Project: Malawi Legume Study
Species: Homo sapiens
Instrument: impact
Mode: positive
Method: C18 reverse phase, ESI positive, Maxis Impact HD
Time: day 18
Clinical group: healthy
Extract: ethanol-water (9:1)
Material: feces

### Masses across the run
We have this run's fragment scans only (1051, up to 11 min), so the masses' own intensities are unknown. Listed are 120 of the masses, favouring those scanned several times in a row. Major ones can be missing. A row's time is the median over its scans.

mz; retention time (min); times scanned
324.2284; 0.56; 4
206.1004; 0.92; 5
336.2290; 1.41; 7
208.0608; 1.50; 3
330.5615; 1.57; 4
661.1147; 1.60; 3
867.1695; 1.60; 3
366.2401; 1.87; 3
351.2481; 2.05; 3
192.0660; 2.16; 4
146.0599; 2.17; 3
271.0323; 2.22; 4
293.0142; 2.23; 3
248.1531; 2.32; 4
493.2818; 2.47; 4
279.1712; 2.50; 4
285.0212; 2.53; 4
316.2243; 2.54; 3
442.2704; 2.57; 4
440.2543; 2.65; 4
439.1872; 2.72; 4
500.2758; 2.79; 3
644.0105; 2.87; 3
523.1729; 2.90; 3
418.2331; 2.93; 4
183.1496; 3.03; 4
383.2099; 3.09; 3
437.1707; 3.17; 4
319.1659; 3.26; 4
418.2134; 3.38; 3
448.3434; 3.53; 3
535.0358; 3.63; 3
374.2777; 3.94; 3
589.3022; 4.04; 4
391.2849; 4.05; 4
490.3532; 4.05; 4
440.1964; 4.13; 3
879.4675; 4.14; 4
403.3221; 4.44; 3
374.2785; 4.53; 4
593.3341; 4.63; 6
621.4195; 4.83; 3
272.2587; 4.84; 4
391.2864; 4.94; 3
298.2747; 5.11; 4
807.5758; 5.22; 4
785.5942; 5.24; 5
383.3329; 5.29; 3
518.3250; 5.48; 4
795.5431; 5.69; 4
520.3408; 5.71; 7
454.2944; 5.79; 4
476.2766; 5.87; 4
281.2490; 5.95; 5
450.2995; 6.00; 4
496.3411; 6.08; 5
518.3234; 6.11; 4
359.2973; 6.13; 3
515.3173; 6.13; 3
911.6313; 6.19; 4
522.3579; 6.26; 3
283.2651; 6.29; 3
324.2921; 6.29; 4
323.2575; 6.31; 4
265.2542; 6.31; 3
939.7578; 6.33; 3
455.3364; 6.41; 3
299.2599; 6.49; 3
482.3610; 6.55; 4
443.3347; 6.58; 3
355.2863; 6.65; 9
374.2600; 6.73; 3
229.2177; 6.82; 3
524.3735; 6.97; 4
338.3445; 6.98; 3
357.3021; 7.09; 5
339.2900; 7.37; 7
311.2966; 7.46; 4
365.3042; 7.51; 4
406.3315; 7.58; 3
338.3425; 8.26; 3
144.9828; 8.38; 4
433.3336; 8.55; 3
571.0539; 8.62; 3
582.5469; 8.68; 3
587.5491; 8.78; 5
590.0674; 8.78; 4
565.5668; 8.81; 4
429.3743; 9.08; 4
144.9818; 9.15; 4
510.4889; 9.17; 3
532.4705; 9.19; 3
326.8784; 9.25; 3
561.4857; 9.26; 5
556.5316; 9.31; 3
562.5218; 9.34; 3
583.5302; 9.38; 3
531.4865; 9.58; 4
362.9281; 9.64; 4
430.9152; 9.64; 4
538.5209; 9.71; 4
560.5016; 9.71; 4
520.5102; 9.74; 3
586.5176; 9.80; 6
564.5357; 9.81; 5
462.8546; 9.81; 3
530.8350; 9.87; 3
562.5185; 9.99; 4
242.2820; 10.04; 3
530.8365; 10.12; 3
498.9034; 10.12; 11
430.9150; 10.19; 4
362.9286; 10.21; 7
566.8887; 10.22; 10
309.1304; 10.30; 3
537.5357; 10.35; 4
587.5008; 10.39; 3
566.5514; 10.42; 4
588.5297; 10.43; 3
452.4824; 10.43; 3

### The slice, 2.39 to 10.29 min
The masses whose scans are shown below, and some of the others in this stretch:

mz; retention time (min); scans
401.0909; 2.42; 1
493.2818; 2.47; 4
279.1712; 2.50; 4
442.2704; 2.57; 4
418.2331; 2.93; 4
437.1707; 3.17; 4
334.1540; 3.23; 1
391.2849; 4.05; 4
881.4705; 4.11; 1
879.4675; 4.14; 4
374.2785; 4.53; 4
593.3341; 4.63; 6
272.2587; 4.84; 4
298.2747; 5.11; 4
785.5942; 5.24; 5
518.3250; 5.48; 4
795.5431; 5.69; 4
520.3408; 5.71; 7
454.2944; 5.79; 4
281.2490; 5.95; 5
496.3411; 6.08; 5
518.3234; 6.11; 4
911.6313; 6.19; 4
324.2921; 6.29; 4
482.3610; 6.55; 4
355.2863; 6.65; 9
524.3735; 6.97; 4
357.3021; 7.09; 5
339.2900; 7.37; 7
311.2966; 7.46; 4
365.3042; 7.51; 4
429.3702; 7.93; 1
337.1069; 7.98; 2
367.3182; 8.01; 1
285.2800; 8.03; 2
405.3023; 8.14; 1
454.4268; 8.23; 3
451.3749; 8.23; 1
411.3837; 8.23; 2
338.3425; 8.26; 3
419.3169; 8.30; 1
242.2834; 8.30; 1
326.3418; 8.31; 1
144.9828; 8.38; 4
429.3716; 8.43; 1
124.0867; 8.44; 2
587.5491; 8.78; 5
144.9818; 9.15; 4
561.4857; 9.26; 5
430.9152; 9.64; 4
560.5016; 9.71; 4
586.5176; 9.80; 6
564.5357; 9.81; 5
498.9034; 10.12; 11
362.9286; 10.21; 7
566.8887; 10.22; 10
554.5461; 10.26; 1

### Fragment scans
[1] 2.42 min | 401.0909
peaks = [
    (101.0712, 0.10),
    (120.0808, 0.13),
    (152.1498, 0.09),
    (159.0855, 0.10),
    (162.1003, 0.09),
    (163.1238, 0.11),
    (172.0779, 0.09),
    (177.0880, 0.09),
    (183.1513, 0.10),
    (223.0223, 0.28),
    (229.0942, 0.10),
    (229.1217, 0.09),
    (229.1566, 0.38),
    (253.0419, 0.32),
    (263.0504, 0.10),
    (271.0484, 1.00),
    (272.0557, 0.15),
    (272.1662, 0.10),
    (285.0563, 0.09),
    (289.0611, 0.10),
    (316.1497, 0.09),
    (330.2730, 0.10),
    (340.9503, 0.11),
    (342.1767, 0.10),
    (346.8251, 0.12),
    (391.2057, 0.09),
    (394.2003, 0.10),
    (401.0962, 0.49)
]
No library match. Formula: undetermined. Small ions: 120.0808 C8H10N+, 101.0712 C4H9N2O+.

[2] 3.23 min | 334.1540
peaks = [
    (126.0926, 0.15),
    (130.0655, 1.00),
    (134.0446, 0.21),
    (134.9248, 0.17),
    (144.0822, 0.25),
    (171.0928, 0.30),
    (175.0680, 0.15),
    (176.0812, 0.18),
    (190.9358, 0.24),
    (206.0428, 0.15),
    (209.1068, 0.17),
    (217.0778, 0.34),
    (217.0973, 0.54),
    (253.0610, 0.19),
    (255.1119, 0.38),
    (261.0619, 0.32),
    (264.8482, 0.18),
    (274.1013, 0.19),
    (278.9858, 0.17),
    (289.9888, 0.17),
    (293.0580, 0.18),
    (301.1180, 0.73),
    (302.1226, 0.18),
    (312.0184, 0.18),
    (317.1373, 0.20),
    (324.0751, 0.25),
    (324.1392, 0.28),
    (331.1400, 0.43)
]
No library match. Formula: undetermined. Small ions: 144.0822 C10H10N+, 130.0655 C9H8N+, 126.0926 C7H12NO+.

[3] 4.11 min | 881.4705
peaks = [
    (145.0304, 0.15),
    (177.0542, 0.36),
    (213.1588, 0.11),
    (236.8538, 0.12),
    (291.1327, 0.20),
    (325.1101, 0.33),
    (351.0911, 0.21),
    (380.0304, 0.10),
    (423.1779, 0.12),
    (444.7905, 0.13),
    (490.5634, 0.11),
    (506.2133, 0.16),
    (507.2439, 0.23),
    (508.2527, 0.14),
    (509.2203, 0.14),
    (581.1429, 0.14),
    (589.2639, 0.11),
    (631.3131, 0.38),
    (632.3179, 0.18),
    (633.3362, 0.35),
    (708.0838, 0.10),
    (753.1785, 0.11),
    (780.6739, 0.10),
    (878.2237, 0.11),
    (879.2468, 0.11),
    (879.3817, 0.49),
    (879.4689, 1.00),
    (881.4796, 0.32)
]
Tentative composition C42H71O19+. The selected precursor is its M+2 isotope peak.

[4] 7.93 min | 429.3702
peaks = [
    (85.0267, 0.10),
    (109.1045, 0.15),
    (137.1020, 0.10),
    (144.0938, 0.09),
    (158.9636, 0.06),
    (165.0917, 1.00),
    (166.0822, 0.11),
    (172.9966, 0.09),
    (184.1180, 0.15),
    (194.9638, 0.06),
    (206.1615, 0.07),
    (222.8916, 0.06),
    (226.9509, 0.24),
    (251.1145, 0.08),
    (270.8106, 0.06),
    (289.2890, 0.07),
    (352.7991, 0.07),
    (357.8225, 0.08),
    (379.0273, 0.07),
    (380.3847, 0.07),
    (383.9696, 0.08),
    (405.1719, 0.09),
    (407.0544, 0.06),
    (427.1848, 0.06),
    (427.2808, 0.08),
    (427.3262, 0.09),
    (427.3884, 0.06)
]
Tentative composition C29H49O2+. This scan alone may not settle the call. Estimated probability 0.86.
Assigned peaks: 289.2890 C21H37+; 165.0917 C10H13O2+

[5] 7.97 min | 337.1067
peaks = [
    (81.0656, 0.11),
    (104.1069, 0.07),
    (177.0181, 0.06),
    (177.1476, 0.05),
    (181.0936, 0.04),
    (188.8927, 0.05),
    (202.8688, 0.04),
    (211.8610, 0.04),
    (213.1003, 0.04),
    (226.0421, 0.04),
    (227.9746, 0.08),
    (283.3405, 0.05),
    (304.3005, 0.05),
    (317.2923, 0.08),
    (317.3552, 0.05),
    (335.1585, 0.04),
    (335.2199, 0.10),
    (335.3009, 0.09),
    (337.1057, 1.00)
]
Tentative composition C18H18NaO5+. This scan alone may not settle the call.

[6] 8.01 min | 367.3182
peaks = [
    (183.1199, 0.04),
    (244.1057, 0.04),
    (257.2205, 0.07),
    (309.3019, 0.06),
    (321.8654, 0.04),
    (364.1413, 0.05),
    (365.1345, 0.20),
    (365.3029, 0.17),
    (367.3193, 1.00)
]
Tentative composition C23H43O3+. This scan alone may not settle the call.

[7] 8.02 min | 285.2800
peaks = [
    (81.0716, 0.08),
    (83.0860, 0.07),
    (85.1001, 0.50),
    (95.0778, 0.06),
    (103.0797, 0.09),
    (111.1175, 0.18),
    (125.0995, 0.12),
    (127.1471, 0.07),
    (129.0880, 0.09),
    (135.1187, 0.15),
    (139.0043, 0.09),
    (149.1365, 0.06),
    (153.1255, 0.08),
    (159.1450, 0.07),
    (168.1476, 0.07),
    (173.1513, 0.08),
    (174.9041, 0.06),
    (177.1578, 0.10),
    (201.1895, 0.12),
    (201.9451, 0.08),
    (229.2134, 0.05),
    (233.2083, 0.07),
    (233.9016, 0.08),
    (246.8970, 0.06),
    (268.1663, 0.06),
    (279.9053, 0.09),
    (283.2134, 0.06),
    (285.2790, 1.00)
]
Ion C18H37O2+, likely [M+H]+ of C18H36O2; structure open.

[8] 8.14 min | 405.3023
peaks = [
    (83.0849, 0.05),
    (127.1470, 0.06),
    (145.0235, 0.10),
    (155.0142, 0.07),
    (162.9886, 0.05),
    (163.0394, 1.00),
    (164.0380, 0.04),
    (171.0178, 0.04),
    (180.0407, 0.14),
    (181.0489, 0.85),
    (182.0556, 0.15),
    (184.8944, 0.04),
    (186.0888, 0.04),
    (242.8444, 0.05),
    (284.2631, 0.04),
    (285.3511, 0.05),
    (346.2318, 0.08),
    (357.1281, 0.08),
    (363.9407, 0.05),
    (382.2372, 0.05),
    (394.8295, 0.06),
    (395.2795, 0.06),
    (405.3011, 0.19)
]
Ion C25H41O4+, likely [M+H]+ of C25H40O4; structure open. Estimated probability 0.82. Class: Cinnamic acids and derivatives. This scan alone may not settle the call.
Candidates for C25H40O4 [M+H]+, with the chance of each: hexadecyl 3-(3,4-dihydroxyphenyl)prop-2-enoate, CCCCCCCCCCCCCCCCOC(=O)C=Cc1ccc(O)c(O)c1 (0.37); 3-[3,4-di(octan-2-yloxy)phenyl]prop-2-enoic acid, CCCCCCC(C)Oc1ccc(C=CC(=O)O)cc1OC(C)CCCCCC (0.03); other (0.60)
Assigned peaks: 405.3011 precursor; 181.0489 C9H9O4+; 163.0394 C9H7O3+; 83.0849 C6H11+

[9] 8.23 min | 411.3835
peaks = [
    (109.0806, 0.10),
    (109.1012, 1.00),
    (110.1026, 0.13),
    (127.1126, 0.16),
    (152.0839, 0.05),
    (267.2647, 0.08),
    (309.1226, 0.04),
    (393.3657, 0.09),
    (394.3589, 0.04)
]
Ion C26H51O3+, likely [M+H]+ of C26H50O3; structure open. This scan alone may not settle the call. Estimated probability 0.73.
Assigned peaks: 127.1126 C8H15O+; 109.1012 C8H13+

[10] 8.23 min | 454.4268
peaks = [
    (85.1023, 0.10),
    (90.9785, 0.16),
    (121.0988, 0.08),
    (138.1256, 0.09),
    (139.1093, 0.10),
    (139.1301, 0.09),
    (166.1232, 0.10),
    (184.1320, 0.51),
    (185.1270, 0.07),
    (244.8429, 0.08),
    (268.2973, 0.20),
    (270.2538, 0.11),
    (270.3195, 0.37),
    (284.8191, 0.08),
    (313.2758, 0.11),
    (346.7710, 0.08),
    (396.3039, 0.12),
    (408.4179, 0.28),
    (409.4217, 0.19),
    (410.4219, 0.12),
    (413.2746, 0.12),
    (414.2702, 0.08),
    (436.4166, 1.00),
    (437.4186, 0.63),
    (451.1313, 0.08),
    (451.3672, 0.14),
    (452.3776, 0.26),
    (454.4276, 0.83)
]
Ion formula C28H56NO3+; adduct and structure open.

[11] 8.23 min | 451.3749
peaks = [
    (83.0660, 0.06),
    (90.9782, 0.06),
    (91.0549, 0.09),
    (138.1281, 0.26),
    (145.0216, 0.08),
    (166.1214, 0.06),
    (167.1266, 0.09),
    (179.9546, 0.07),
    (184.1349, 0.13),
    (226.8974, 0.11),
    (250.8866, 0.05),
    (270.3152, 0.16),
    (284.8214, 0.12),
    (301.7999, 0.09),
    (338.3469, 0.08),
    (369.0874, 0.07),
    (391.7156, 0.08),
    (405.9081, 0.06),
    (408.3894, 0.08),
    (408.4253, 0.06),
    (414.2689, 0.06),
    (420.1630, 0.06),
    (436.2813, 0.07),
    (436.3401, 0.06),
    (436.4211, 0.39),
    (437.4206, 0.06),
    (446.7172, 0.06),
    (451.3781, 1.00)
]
Ion formula C26H52NaO4+; adduct and structure open. This ion alone may not settle the call.

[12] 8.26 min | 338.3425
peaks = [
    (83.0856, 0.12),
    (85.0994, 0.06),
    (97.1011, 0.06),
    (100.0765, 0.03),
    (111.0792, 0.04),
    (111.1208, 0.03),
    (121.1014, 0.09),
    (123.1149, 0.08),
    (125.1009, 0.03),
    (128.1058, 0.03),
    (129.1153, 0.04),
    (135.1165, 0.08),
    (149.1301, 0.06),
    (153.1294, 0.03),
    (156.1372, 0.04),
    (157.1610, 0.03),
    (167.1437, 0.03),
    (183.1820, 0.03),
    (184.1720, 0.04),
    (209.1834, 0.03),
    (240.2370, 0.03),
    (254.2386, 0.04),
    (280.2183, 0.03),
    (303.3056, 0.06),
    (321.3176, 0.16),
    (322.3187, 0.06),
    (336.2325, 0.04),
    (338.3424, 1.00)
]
Likely the lipid FA 22:1 amide (C22H43NO, [M+H]+).

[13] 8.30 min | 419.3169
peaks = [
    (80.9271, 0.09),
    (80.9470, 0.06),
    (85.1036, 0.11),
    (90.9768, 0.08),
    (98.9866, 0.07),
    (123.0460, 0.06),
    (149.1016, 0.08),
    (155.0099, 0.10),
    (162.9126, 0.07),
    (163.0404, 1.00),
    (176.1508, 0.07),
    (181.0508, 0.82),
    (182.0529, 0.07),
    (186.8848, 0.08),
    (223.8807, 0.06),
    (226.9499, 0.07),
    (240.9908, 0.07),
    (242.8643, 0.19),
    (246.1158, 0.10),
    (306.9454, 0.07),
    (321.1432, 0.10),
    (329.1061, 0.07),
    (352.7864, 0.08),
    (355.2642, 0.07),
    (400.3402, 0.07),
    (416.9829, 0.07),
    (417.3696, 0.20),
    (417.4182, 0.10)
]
Ion C26H43O4+, likely [M+H]+ of C26H42O4; structure open. Estimated probability 0.78.
Candidates for C26H42O4 [M+H]+, with the chance of each: heptadecyl 3-(3,4-dihydroxyphenyl)prop-2-enoate, CCCCCCCCCCCCCCCCCOC(=O)C=Cc1ccc(O)c(O)c1 (0.10); COC(=O)c1ccccc1C(=O)OCCCCCCCCCCCCCCC(C)C (0.05); other (0.85)
Assigned peaks: 355.2642 C24H35O2+; 181.0508 C9H9O4+; 163.0404 C9H7O3+

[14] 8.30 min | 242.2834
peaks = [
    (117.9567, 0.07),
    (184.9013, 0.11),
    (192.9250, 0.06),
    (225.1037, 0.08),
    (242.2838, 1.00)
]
Tentative composition C16H36N+.

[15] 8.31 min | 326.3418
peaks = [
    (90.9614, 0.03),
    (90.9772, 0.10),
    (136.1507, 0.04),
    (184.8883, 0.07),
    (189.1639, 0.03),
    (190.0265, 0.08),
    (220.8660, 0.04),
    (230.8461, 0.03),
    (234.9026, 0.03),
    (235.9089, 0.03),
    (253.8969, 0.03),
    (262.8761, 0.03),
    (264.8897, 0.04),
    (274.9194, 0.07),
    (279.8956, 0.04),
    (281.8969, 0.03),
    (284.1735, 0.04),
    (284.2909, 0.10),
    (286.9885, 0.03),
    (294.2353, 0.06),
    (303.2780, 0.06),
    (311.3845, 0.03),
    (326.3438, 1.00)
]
Tentative composition C21H44NO+. This scan alone may not settle the call.

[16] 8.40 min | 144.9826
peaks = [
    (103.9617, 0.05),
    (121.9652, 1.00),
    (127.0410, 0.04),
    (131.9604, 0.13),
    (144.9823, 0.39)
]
Likely inorganic or metal-containing ion. Estimated probability 0.80.

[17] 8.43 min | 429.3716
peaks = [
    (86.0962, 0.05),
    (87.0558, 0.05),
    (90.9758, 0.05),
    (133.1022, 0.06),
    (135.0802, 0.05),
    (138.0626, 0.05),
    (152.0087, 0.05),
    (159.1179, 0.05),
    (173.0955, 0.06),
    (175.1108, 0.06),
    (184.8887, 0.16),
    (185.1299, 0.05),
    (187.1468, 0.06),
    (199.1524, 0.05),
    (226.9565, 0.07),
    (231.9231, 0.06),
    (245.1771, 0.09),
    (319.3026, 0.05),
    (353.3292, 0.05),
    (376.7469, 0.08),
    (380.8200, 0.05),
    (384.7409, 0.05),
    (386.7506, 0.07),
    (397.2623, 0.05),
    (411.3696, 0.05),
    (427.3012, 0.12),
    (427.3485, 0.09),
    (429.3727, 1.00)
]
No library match. Formula: undetermined. Small ions: 159.1179 C12H15+, 133.1022 C10H13+, 87.0558 C3H7N2O+, 86.0962 C5H12N+.

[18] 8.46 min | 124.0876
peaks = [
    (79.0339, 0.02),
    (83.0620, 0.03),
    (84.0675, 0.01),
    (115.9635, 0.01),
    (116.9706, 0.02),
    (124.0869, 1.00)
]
Tentative composition C6H10N3+. This scan alone may not settle the call.

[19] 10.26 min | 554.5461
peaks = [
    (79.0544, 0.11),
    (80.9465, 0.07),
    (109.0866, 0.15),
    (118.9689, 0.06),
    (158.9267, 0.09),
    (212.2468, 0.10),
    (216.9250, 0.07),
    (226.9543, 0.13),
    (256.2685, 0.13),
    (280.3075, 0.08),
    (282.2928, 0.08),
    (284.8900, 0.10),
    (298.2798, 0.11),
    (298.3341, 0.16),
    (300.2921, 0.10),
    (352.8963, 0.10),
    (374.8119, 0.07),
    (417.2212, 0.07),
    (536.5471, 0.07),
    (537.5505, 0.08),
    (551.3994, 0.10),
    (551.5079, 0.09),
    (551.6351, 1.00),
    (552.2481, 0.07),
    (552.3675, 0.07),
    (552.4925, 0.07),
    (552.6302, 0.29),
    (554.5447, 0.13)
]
Tentative composition C35H72NO3+. This scan alone may not settle the call. Some main peaks are unassigned, so the spectrum may be mixed.

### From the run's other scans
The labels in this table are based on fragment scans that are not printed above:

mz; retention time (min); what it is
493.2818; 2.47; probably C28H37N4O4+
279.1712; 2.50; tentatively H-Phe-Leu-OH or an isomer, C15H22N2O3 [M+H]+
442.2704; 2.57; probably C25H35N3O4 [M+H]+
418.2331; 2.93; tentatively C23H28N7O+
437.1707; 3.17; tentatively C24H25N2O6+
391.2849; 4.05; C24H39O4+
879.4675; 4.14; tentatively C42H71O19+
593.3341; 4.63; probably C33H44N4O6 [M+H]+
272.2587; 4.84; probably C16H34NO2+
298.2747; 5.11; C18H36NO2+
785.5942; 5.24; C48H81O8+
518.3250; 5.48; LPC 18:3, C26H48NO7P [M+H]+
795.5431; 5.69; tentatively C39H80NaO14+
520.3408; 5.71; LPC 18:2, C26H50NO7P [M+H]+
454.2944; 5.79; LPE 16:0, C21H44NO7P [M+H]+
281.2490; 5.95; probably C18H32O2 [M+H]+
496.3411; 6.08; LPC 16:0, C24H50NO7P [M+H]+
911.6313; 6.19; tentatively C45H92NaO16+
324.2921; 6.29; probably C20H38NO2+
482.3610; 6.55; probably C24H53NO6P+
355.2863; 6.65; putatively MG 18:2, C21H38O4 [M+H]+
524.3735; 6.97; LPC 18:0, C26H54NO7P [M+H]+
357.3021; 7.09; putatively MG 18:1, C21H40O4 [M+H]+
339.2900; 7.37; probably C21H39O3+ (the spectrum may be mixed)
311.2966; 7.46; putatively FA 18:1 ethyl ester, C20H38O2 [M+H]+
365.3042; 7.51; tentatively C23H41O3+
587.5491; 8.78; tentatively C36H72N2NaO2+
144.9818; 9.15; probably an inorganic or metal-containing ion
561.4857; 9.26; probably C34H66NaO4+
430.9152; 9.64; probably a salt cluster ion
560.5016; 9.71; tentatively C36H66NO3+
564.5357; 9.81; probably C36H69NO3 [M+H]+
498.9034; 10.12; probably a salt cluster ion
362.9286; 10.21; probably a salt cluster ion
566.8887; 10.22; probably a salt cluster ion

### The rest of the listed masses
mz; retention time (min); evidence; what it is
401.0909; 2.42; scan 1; unknown
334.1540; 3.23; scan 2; unknown
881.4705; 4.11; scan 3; perhaps an isotope peak of C42H71O19+
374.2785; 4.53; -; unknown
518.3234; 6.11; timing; probably [M+Na]+ of the molecule that gives 496.3411 (LPC 16:0)
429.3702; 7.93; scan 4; tentatively C29H49O2+
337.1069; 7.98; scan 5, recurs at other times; tentatively C18H18NaO5+ (perhaps background, or a peak's tail)
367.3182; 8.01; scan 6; tentatively C23H43O3+
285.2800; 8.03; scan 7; probably C18H36O2 [M+H]+
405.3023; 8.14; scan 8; probably C25H40O4 [M+H]+
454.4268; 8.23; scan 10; probably C28H56NO3+
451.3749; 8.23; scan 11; probably C26H52NaO4+
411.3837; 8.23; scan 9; probably C26H50O3 [M+H]+
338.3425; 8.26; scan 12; likely FA 22:1 amide, C22H43NO [M+H]+, usually a lab contaminant
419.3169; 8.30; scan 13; probably C26H42O4 [M+H]+
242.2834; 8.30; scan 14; tentatively C16H36N+
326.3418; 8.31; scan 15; tentatively C21H44NO+
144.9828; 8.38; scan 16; probably an inorganic or metal-containing ion
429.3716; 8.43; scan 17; unknown
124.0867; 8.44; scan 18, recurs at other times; tentatively C6H10N3+ (perhaps background, or a peak's tail)
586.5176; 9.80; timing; probably [M+Na]+ of the molecule that gives 564.5357 (C36H69NO3)
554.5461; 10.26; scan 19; tentatively C35H72NO3+ (the spectrum may be mixed)

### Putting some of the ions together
- At 6.08 min, 2 masses probably come from one molecule, LPC 16:0 (C24H50NO7P): 496.3411 [M+H]+ and 518.3234 [M+Na]+.
- At 9.81 min, 2 masses probably come from one molecule, C36H69NO3: 564.5357 [M+H]+ and 586.5176 [M+Na]+.